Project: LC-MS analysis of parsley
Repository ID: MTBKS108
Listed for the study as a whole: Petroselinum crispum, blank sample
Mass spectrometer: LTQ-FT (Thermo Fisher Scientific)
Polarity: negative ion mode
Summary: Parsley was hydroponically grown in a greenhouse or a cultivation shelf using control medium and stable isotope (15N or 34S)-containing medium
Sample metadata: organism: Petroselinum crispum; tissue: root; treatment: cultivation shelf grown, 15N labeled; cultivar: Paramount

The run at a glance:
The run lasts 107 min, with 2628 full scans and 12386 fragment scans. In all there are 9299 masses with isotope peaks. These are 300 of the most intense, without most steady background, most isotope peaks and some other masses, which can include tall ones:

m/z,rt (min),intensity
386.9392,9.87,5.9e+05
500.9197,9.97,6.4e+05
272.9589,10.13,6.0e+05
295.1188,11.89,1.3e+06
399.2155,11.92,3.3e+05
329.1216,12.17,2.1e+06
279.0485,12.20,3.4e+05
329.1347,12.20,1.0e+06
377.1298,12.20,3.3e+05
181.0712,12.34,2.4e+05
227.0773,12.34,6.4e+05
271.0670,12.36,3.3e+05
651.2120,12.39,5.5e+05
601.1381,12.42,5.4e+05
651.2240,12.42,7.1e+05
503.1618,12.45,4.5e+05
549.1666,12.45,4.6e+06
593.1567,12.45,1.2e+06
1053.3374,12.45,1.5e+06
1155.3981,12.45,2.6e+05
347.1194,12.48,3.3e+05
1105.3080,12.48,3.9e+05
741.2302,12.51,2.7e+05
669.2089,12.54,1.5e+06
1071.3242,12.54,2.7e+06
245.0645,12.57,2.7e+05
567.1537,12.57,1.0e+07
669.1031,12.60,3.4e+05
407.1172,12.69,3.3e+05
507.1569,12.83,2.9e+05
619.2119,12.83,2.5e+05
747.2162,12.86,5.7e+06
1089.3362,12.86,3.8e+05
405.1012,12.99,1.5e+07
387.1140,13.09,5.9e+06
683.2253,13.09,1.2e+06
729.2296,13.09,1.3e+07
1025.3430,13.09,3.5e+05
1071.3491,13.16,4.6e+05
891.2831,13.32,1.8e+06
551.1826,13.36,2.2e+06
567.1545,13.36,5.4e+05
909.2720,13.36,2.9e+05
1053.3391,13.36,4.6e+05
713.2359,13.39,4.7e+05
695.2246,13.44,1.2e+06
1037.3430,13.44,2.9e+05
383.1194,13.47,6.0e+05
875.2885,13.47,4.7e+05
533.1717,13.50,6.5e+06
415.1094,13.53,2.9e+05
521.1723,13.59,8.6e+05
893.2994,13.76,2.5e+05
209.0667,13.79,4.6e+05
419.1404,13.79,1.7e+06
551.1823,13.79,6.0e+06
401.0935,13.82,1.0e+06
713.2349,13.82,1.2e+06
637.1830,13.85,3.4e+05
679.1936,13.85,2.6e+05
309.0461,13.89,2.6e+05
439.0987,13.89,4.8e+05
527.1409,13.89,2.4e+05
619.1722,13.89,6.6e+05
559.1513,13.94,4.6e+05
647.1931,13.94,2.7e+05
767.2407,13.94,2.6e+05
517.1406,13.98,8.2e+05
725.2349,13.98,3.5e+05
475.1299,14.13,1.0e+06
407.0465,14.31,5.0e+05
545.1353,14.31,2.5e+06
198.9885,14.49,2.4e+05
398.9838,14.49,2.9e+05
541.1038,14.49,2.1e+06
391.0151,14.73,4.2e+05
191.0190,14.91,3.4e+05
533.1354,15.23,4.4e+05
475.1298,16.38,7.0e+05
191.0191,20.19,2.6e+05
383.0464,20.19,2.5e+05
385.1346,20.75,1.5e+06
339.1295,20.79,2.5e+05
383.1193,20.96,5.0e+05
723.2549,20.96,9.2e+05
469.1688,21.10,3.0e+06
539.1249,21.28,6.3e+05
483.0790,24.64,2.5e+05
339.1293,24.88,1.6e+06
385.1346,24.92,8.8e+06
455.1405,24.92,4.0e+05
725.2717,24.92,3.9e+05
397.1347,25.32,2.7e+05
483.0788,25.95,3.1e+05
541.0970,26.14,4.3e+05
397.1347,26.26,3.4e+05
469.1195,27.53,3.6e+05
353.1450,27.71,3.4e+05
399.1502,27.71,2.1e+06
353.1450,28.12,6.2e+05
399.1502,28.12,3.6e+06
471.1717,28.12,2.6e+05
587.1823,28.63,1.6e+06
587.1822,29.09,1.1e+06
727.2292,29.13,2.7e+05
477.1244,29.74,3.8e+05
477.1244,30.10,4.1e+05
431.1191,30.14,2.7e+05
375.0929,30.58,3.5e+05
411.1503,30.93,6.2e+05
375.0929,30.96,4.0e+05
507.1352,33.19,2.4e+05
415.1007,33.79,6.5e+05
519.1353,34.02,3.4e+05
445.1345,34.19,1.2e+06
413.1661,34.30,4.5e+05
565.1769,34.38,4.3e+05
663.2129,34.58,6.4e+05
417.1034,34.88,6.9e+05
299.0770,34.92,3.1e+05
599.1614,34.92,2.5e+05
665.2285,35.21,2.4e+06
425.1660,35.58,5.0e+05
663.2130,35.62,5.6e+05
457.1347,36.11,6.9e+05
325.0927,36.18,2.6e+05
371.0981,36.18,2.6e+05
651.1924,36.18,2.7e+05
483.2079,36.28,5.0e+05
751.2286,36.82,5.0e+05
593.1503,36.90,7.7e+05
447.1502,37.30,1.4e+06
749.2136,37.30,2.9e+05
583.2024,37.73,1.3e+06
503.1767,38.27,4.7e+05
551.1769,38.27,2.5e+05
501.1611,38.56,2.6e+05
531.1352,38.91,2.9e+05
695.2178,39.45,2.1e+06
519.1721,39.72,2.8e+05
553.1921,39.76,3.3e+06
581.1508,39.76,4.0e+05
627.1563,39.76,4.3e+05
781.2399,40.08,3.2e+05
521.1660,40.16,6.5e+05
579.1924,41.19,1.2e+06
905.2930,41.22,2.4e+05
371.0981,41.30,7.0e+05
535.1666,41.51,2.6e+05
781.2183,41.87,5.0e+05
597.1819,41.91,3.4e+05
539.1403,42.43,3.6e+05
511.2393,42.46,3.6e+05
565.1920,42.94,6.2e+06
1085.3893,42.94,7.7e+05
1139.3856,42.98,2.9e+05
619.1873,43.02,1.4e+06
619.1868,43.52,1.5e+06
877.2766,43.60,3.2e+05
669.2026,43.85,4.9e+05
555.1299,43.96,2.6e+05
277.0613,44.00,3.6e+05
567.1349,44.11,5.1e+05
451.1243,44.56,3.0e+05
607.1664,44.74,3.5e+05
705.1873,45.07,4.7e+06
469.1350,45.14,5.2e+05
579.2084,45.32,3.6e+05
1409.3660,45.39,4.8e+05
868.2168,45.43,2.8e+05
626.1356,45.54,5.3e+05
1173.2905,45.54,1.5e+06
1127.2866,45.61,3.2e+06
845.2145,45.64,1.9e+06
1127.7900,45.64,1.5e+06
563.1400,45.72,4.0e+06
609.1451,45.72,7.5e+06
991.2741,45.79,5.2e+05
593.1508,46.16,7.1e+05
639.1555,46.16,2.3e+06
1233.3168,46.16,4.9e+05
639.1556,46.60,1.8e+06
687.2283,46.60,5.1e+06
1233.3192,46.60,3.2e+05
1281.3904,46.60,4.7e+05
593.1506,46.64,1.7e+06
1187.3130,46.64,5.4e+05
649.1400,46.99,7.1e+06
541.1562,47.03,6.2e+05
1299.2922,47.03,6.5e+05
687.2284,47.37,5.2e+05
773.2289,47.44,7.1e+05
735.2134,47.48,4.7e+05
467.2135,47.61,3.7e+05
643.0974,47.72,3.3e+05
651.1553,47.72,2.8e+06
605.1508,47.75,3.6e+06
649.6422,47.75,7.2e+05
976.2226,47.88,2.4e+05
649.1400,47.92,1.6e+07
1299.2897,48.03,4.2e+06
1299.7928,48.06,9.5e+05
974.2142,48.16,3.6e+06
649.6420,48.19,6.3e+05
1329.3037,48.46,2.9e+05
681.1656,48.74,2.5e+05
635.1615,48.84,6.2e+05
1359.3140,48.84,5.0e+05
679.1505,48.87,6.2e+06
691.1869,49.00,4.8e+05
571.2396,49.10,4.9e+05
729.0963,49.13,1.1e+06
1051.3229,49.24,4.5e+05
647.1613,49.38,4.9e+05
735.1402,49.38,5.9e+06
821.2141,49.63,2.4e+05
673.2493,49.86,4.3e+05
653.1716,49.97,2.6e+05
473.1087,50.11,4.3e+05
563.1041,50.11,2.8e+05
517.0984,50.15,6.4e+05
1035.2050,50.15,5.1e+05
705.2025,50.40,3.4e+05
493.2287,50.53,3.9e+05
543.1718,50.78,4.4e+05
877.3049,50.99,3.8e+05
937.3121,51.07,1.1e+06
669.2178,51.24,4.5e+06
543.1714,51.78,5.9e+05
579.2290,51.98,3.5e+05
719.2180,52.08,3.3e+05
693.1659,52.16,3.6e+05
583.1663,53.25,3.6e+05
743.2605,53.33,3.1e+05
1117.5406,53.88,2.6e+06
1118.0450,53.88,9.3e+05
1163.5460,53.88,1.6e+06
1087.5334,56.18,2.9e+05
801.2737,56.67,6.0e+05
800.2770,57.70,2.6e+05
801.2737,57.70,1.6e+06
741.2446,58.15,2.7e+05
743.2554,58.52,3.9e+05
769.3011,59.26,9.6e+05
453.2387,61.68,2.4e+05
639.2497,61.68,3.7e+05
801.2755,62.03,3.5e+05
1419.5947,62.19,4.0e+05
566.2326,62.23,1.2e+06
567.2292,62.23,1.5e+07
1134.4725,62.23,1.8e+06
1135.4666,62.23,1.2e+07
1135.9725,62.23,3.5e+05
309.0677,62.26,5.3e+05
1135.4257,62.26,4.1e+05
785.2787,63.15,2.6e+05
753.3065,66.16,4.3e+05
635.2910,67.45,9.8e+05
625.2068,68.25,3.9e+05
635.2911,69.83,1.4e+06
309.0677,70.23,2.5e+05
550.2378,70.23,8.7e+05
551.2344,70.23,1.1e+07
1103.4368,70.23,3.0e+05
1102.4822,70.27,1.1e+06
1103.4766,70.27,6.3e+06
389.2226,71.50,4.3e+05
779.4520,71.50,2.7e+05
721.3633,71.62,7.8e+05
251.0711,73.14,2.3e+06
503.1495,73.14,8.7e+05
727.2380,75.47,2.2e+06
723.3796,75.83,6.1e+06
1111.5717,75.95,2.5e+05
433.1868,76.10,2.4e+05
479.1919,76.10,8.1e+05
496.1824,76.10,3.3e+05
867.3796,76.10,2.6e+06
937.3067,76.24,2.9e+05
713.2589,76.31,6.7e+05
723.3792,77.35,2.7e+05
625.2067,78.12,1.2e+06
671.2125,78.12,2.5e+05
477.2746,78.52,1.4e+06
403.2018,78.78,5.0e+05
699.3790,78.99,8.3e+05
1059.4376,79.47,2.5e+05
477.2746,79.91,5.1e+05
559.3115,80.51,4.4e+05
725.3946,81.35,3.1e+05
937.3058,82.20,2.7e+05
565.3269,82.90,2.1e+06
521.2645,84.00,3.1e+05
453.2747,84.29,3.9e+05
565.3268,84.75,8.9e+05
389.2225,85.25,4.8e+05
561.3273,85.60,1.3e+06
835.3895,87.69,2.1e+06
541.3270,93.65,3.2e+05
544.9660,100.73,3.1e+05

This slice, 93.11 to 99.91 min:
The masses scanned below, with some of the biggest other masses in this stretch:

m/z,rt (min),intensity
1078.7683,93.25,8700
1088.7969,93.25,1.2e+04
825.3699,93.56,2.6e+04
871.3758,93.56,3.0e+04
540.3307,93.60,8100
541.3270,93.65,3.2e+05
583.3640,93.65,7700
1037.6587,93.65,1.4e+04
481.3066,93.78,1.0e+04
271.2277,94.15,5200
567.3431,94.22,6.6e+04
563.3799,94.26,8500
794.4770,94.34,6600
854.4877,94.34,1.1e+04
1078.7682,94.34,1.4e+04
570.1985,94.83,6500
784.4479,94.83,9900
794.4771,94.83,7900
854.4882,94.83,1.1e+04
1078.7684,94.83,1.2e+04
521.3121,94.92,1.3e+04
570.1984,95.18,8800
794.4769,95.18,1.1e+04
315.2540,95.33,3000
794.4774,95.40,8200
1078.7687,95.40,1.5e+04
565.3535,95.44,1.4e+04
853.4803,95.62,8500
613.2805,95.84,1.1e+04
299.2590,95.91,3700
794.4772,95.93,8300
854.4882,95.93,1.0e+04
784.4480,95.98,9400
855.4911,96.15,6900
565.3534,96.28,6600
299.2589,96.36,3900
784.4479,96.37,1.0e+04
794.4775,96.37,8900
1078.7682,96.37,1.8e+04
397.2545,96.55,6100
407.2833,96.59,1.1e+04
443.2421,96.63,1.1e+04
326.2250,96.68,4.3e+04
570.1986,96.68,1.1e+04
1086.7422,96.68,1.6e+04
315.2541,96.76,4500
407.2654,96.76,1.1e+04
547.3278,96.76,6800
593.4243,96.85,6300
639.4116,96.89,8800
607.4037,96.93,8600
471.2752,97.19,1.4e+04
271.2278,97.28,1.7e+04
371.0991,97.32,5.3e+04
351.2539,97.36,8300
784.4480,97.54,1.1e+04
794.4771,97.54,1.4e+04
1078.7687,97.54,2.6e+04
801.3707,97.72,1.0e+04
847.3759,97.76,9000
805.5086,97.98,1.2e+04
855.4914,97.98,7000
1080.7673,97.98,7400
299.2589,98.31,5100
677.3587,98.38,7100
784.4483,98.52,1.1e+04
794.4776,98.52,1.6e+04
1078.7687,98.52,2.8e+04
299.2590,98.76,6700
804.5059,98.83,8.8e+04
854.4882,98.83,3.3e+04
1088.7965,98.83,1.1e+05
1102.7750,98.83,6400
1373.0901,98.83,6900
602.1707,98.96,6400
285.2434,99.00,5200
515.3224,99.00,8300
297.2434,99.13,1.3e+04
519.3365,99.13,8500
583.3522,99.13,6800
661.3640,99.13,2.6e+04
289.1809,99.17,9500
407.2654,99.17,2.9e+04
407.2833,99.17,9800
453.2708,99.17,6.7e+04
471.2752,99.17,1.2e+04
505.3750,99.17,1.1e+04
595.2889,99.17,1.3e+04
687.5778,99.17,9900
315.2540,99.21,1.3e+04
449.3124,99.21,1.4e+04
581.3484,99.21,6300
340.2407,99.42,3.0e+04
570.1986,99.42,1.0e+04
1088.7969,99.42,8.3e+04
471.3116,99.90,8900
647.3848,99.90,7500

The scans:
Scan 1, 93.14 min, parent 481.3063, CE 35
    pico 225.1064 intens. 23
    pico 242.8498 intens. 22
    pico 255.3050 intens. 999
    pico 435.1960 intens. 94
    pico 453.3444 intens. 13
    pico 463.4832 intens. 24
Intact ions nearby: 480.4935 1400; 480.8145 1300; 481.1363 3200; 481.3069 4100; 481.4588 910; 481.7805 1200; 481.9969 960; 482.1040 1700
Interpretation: Tentative formulas, best first: C29H41N2O4-, score 0.14. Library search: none. The spectrum may be mixed.

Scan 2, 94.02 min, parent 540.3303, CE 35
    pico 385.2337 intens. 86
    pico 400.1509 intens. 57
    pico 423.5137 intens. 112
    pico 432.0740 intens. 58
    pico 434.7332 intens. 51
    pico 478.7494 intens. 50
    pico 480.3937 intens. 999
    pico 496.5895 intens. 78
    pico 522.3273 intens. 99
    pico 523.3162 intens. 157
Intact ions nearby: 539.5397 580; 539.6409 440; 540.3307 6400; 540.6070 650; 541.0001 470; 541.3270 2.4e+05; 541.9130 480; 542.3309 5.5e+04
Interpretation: Best ion formula, uncertain: C25H51NO9P-. This scan alone may not settle the call. Some main peaks are unassigned, so the spectrum may be mixed.

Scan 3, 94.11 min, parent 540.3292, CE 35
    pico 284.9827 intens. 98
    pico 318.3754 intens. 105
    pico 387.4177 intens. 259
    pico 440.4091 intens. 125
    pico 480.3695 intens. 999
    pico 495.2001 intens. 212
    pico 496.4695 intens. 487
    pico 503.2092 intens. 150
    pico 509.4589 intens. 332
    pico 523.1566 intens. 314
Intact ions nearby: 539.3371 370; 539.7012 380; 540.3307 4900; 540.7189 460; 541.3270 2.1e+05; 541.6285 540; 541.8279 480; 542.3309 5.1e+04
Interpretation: Best ion formula, uncertain: C25H51NO9P-. This scan alone may not settle the call. Some main peaks are unassigned, so the spectrum may be mixed.

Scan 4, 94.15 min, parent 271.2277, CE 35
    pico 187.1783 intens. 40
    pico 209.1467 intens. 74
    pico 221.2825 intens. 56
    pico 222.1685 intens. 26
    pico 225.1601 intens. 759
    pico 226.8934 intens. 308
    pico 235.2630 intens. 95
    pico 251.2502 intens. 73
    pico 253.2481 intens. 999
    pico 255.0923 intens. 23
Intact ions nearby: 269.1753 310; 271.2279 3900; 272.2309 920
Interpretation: Best ion formula, uncertain: C16H31O3-. Some main peaks are unassigned, so the spectrum may be mixed.

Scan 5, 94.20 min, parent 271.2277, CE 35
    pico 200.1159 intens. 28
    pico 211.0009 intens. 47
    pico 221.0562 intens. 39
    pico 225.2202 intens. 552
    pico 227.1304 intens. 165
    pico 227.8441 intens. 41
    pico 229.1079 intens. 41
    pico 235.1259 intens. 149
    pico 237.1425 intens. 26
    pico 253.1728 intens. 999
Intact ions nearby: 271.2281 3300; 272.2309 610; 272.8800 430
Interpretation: Best ion formula, uncertain: C16H31O3-. Some main peaks are unassigned, so the spectrum may be mixed.

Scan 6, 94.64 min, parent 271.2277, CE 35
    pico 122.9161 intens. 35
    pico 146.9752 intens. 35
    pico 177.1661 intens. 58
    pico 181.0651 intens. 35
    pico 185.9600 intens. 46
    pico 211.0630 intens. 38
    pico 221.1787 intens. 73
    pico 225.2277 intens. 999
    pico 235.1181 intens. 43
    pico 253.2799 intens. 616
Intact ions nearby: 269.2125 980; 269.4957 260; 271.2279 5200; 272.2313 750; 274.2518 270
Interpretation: Best ion formula, uncertain: C16H31O3-. Some main peaks are unassigned, so the spectrum may be mixed.

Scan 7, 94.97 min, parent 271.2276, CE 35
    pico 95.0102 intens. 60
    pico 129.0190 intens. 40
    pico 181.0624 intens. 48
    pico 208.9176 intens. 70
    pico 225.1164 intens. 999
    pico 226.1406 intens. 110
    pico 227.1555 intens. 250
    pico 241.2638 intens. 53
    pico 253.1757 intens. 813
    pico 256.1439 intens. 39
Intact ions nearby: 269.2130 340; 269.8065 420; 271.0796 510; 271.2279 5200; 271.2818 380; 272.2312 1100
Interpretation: Best ion formula, uncertain: C16H31O3-. Some main peaks are unassigned, so the spectrum may be mixed.

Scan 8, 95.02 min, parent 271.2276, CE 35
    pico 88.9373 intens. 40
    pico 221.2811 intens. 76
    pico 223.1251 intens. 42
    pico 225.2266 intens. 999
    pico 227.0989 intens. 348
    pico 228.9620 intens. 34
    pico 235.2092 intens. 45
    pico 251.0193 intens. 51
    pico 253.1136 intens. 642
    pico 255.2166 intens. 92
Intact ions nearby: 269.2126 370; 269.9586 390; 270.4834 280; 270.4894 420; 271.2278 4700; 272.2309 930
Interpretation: Best ion formula, uncertain: C16H31O3-. Some main peaks are unassigned, so the spectrum may be mixed.

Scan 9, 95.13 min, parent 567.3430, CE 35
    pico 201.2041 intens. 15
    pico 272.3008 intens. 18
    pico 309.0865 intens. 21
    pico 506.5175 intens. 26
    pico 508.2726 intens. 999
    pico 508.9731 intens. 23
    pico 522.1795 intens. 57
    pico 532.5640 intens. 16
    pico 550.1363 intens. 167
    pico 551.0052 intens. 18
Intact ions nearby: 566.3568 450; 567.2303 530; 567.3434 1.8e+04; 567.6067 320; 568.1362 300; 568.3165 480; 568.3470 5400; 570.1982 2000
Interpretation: Tentative formulas, best first: C33H47N2O6-, score 0.11. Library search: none.

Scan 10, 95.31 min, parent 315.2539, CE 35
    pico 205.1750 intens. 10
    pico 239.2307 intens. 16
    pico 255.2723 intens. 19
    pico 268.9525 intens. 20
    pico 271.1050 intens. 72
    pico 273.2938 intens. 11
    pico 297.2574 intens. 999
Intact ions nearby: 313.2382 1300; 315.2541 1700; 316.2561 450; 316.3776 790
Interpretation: Best ion formula, uncertain: C18H35O4-. Some main peaks are unassigned, so the spectrum may be mixed.

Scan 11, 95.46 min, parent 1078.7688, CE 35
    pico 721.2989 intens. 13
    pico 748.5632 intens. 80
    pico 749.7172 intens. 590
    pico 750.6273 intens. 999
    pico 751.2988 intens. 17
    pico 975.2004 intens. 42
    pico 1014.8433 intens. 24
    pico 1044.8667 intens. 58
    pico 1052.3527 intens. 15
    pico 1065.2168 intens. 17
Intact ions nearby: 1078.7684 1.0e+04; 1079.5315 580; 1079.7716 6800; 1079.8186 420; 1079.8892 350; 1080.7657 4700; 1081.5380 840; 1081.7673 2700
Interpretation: A weak lead: PS 53:5, C59H106NO10P, [M+CH3COO]-.
Peak formulas, by exact mass:
m/z 750.6273 C45H84NO7-
m/z 749.7172 C52H93O2-
m/z 748.5632 C44H79NO6P-

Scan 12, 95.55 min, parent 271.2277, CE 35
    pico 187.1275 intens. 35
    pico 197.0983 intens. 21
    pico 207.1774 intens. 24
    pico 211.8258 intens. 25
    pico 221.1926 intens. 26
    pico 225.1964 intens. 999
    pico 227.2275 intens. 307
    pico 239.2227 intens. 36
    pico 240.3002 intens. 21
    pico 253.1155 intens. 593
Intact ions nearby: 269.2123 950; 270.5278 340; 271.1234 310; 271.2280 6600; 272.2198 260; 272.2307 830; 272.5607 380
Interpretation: Best ion formula, uncertain: C16H31O3-. Some main peaks are unassigned, so the spectrum may be mixed.

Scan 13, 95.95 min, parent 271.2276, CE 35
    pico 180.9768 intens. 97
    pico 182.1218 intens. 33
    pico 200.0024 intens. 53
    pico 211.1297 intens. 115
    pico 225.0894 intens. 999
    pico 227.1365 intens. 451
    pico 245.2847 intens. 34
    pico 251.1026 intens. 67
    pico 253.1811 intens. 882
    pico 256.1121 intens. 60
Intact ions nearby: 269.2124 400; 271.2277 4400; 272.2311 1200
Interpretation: Best ion formula, uncertain: C16H31O3-. Some main peaks are unassigned, so the spectrum may be mixed.

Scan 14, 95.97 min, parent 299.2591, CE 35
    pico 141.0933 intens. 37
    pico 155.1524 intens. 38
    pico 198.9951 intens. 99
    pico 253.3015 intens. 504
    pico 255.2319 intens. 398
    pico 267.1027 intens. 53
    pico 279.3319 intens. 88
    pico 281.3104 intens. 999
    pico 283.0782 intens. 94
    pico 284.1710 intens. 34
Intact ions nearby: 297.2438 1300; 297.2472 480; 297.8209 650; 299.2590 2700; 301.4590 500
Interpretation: Best ion formula, uncertain: C18H35O3-. Some main peaks are unassigned, so the spectrum may be mixed.

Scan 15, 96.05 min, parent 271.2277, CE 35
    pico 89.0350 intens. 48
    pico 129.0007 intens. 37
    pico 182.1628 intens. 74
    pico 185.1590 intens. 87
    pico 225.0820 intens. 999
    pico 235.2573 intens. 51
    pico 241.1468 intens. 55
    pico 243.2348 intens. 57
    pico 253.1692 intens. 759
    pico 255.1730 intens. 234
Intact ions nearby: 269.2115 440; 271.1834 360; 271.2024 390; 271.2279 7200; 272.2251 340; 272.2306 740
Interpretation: Best ion formula, uncertain: C16H31O3-. This scan alone may not settle the call. Some main peaks are unassigned, so the spectrum may be mixed.

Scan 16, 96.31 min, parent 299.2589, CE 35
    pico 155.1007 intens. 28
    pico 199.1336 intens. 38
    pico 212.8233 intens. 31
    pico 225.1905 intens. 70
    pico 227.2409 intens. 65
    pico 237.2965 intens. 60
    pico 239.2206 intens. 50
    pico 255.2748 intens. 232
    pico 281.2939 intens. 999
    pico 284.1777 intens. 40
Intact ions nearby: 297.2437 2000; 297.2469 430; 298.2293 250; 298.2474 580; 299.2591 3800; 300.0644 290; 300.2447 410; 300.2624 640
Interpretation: Best ion formula, uncertain: C18H35O3-. Some main peaks are unassigned, so the spectrum may be mixed.

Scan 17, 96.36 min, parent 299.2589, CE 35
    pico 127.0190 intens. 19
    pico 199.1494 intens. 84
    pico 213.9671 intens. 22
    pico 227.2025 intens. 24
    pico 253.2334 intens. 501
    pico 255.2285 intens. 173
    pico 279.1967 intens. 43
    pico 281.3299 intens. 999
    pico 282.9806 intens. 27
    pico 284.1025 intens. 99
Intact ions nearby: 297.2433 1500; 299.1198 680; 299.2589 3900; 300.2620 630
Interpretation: Best ion formula, uncertain: C18H35O3-. This scan alone may not settle the call. Some main peaks are unassigned, so the spectrum may be mixed.

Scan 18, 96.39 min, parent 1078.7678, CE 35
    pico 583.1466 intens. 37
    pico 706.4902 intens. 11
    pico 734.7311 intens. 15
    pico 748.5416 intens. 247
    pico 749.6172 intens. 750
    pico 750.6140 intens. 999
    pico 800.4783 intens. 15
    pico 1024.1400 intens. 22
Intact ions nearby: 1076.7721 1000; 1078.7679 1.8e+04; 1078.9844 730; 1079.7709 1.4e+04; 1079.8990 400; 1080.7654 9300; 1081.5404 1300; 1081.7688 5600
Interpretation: A weak lead: PS 53:5, C59H106NO10P, [M+CH3COO]-.
Peak formulas, by exact mass:
m/z 748.5416 C44H77O7P-•

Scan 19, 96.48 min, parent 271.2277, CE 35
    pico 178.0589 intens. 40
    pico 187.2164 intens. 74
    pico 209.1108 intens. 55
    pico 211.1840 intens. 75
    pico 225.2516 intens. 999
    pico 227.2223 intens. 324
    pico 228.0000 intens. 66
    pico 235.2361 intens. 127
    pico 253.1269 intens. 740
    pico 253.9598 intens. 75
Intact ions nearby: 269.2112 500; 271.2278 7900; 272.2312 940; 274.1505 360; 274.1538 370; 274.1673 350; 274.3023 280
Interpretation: Best ion formula, uncertain: C16H31O3-. Some main peaks are unassigned, so the spectrum may be mixed.

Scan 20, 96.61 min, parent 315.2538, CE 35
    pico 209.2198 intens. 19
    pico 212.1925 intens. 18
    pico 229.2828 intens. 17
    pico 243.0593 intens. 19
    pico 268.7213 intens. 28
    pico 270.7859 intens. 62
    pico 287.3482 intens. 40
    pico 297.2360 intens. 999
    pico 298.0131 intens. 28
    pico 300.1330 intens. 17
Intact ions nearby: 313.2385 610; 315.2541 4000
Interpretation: Best ion formula, uncertain: C18H35O4-. Some main peaks are unassigned, so the spectrum may be mixed.

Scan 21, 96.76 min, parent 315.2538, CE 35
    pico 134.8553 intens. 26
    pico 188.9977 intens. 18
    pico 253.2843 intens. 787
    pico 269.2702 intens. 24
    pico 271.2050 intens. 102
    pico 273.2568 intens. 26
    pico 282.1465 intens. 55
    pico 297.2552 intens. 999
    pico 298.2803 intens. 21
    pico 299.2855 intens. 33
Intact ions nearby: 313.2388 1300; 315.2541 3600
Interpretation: Best ion formula, uncertain: C18H35O4-. Some main peaks are unassigned, so the spectrum may be mixed.

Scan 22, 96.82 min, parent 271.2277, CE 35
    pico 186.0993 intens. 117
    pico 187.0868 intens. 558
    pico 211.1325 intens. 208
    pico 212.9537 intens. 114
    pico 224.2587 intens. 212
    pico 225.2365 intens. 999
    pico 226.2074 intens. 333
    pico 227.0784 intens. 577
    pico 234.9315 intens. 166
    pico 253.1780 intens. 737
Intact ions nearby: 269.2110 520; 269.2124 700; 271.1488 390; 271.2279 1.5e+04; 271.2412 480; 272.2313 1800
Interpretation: Best ion formula, uncertain: C16H31O3-. Some main peaks are unassigned, so the spectrum may be mixed.

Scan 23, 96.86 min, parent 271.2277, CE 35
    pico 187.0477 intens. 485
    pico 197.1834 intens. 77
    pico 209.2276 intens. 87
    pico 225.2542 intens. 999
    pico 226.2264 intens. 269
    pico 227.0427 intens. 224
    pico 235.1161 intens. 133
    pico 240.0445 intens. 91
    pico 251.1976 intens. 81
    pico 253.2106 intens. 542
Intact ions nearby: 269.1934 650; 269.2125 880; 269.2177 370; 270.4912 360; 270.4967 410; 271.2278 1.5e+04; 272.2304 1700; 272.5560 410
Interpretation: Best ion formula, uncertain: C16H31O3-. Some main peaks are unassigned, so the spectrum may be mixed.

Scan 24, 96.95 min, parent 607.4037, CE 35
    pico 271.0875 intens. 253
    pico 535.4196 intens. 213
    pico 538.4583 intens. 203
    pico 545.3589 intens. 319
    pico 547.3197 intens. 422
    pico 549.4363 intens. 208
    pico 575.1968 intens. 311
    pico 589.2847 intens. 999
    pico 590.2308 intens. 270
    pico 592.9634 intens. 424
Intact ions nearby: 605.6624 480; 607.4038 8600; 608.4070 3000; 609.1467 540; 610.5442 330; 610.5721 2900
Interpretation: Formula: undetermined. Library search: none.

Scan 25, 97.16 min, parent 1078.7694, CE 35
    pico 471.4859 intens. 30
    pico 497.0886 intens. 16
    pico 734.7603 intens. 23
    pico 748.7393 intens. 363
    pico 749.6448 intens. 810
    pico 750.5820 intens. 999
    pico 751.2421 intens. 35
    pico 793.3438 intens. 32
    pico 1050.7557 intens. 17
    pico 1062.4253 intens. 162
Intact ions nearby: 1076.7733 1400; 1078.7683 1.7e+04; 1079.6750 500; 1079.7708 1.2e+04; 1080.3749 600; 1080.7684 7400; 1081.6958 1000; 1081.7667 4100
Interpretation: Best ion formula, uncertain: C61H109NO12P-.
Peak formulas, by exact mass:
m/z 750.5820 C44H81NO6P-

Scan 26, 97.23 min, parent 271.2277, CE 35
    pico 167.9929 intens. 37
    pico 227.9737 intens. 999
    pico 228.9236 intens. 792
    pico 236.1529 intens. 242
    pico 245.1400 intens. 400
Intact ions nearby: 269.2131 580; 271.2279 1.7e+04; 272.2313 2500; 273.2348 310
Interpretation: Best ion formula, uncertain: C16H31O3-. Some main peaks are unassigned, so the spectrum may be mixed.

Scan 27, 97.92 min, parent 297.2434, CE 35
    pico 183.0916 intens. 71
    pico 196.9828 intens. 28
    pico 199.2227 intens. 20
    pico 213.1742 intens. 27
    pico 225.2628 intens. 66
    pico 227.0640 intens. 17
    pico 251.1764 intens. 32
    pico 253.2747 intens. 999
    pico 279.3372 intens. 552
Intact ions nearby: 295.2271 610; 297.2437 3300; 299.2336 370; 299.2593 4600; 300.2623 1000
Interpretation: Best ion formula, uncertain: C18H33O3-. This scan alone may not settle the call. Some main peaks are unassigned, so the spectrum may be mixed.

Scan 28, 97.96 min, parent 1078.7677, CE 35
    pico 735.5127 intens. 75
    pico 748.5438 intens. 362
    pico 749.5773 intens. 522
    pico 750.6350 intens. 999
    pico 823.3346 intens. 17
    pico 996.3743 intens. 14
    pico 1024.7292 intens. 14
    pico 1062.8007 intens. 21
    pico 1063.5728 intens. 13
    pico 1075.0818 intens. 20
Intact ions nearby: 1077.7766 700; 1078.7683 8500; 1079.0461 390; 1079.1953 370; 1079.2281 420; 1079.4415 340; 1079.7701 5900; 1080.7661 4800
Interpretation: A weak lead: PS 53:5, C59H106NO10P, [M+CH3COO]-.
Peak formulas, by exact mass:
m/z 748.5438 C44H77O7P-•

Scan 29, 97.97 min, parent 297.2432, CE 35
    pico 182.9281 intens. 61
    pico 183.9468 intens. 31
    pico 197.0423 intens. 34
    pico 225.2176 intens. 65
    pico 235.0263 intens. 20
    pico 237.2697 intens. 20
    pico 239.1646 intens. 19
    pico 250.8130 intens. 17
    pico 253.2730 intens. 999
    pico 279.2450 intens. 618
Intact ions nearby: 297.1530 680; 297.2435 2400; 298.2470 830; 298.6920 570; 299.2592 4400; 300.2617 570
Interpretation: Best ion formula, uncertain: C18H33O3-. This scan alone may not settle the call. Some main peaks are unassigned, so the spectrum may be mixed.

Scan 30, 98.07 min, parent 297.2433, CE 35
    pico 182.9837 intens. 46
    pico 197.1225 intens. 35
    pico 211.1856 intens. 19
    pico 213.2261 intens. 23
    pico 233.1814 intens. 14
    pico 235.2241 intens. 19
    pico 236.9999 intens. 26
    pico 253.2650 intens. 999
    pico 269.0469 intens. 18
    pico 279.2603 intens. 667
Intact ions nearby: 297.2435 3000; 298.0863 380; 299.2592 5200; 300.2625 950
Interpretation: Best ion formula, uncertain: C18H33O3-. Some main peaks are unassigned, so the spectrum may be mixed.

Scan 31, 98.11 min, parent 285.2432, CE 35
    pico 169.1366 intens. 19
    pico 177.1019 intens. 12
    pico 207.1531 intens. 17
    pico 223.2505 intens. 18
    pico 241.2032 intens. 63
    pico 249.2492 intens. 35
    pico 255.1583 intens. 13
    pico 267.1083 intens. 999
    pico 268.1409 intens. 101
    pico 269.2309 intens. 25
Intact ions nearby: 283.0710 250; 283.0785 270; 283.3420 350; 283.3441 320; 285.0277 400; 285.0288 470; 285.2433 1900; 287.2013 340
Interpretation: Best ion formula, uncertain: C17H33O3-. Some main peaks are unassigned, so the spectrum may be mixed.

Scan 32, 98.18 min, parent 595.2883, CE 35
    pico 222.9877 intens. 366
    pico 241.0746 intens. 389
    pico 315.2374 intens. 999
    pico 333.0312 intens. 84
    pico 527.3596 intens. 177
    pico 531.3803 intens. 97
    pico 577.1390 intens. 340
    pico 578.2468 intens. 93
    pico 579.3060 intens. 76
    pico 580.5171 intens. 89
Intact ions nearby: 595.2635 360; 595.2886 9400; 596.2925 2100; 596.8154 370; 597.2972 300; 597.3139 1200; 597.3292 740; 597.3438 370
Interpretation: Best ion formula, uncertain: C27H48O12P-. This scan alone may not settle the call. Some main peaks are unassigned, so the spectrum may be mixed.

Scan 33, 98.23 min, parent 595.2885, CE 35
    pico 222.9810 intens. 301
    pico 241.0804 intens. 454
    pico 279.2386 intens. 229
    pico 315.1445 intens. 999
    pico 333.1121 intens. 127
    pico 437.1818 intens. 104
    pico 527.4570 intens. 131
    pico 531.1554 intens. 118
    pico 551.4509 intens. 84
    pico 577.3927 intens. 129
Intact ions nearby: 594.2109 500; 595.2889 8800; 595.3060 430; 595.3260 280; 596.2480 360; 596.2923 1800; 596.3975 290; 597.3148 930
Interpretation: Likely formula C26H47O10P ([M+HCOO]-, ion C27H48O12P-).
Peak formulas, by exact mass:
m/z 333.1121 C14H22O7P-
m/z 315.1445 C15H23O7-

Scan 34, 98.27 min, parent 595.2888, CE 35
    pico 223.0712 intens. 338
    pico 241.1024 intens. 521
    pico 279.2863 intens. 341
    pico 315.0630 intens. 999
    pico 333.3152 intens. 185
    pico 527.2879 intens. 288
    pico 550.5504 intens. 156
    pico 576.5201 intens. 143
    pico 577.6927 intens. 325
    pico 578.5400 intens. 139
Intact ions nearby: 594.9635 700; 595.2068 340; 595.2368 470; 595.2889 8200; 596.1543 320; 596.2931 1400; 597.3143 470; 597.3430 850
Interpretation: Best ion formula, uncertain: C27H48O12P-. This scan alone may not settle the call.

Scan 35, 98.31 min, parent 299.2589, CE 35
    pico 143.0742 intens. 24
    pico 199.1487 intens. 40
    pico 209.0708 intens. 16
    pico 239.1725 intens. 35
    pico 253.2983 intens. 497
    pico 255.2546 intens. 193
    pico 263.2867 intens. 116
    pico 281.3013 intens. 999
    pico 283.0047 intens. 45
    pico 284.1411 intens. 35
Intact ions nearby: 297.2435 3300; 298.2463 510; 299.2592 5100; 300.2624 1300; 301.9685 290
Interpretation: Best ion formula, uncertain: C18H35O3-. Some main peaks are unassigned, so the spectrum may be mixed.

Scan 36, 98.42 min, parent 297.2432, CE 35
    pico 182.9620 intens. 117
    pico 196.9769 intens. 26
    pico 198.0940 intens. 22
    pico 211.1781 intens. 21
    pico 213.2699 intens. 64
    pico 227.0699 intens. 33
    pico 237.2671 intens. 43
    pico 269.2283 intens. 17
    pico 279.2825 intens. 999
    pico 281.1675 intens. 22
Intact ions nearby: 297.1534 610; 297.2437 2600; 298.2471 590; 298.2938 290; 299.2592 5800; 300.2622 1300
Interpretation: Best ion formula, uncertain: C18H33O3-. Some main peaks are unassigned, so the spectrum may be mixed.

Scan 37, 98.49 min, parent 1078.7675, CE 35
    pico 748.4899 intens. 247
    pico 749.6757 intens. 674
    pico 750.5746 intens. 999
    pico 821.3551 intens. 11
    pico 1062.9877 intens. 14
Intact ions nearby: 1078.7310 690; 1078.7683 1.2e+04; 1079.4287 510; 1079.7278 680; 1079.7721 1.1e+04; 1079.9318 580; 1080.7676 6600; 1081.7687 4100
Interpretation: Best ion formula, uncertain: C61H109NO12P-.

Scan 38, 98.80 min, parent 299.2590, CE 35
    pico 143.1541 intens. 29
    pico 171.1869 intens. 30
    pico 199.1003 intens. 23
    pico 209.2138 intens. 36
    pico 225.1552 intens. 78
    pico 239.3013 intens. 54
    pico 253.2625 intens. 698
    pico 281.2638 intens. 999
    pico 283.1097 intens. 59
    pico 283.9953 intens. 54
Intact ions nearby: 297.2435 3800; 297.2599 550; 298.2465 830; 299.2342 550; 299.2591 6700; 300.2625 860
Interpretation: Best ion formula, uncertain: C18H35O3-. Some main peaks are unassigned, so the spectrum may be mixed.

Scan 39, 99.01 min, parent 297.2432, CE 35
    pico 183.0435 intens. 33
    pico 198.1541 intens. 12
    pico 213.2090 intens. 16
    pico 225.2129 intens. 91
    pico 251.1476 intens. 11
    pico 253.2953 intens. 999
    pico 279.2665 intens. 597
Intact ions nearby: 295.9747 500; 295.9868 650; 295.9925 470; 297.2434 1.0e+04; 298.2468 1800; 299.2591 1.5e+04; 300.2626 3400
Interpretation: Best ion formula, uncertain: C18H33O3-. Some main peaks are unassigned, so the spectrum may be mixed.

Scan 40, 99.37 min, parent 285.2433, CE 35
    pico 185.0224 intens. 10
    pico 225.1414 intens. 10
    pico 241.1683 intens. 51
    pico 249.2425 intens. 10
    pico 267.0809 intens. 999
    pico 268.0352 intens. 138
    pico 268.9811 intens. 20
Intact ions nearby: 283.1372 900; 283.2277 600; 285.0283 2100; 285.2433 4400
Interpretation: Best ion formula, uncertain: C17H33O3-. Some main peaks are unassigned, so the spectrum may be mixed.

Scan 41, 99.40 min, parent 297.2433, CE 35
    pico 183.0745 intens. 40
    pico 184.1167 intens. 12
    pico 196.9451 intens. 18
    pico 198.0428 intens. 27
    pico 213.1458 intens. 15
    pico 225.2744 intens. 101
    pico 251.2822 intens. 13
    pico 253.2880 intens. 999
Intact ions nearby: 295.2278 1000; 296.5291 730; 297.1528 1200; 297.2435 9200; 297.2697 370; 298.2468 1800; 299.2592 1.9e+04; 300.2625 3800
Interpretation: Best ion formula, uncertain: C18H33O3-. Some main peaks are unassigned, so the spectrum may be mixed.

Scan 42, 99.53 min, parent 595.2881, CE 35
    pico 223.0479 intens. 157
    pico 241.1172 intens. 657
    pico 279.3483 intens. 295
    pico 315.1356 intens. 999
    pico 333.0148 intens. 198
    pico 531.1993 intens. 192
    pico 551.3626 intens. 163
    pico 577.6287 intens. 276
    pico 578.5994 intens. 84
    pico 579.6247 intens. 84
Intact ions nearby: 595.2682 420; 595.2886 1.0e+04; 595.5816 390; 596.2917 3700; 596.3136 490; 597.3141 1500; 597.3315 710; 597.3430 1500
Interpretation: Tentative formulas, best first: C29H43N2O11-, score 0.10. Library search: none.

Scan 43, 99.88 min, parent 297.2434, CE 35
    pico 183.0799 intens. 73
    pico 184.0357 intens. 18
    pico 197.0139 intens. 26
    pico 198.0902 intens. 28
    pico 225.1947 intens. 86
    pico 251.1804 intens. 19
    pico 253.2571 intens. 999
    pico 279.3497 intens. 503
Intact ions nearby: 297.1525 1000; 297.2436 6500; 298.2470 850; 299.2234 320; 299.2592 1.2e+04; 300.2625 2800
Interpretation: The ion is C18H33O3-.

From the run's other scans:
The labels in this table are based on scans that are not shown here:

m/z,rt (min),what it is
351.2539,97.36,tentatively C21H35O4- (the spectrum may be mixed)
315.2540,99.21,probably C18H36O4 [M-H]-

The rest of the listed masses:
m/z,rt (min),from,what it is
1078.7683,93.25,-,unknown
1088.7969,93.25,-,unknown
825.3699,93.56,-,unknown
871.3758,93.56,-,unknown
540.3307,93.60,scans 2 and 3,tentatively C25H51NO9P- (the spectrum may be mixed)
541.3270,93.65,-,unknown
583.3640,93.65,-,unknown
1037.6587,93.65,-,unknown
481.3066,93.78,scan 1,unknown
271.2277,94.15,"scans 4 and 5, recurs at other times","tentatively C16H31O3- (the spectrum may be mixed) (perhaps background, or a peak's tail)"
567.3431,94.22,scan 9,unknown
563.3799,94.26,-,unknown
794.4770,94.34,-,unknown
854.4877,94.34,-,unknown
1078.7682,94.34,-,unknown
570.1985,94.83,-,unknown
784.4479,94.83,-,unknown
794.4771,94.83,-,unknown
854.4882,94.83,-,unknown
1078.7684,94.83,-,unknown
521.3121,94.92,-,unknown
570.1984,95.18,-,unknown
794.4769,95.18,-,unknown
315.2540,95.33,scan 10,tentatively C18H35O4- (the spectrum may be mixed)
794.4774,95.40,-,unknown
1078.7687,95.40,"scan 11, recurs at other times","tentatively PS 53:5, C59H106NO10P [M+CH3COO]- (perhaps background, or a peak's tail)"
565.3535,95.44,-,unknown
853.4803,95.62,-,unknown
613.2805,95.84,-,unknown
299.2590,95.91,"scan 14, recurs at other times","tentatively C18H35O3- (the spectrum may be mixed) (perhaps background, or a peak's tail)"
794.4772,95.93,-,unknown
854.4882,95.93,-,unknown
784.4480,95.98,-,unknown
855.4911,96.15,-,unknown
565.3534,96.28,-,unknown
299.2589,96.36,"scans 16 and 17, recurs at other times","tentatively C18H35O3- (the spectrum may be mixed) (perhaps background, or a peak's tail)"
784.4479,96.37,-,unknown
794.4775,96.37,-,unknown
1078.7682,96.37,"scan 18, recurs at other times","tentatively PS 53:5, C59H106NO10P [M+CH3COO]- (perhaps background, or a peak's tail)"
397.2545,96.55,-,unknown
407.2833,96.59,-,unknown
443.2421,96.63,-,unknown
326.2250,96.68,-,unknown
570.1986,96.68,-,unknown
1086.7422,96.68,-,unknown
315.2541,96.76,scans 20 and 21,tentatively C18H35O4- (the spectrum may be mixed)
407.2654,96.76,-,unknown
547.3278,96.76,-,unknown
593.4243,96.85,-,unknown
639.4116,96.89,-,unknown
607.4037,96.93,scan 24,unknown
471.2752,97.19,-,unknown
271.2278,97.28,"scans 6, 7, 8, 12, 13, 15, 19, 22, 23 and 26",tentatively C16H31O3- (the spectrum may be mixed)
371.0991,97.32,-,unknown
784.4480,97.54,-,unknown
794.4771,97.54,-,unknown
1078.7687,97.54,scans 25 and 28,"tentatively PS 53:5, C59H106NO10P [M+CH3COO]-"
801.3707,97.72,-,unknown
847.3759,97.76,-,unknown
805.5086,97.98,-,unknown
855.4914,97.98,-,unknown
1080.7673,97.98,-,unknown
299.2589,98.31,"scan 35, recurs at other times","tentatively C18H35O3- (the spectrum may be mixed) (perhaps background, or a peak's tail)"
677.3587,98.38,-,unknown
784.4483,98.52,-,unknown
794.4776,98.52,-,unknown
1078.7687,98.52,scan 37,tentatively C61H109NO12P-
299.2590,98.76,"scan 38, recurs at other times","tentatively C18H35O3- (the spectrum may be mixed) (perhaps background, or a peak's tail)"
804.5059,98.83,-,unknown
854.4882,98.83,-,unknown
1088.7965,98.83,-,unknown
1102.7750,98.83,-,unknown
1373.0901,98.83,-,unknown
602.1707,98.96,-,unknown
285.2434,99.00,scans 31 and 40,tentatively C17H33O3- (the spectrum may be mixed)
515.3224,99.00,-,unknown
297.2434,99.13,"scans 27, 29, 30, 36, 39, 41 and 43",tentatively C18H33O3- (the spectrum may be mixed)
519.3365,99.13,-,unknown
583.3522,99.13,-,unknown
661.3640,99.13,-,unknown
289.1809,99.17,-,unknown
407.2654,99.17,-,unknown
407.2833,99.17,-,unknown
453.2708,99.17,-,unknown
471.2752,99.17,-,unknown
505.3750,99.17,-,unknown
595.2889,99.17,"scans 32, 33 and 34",probably C26H47O10P [M+HCOO]-
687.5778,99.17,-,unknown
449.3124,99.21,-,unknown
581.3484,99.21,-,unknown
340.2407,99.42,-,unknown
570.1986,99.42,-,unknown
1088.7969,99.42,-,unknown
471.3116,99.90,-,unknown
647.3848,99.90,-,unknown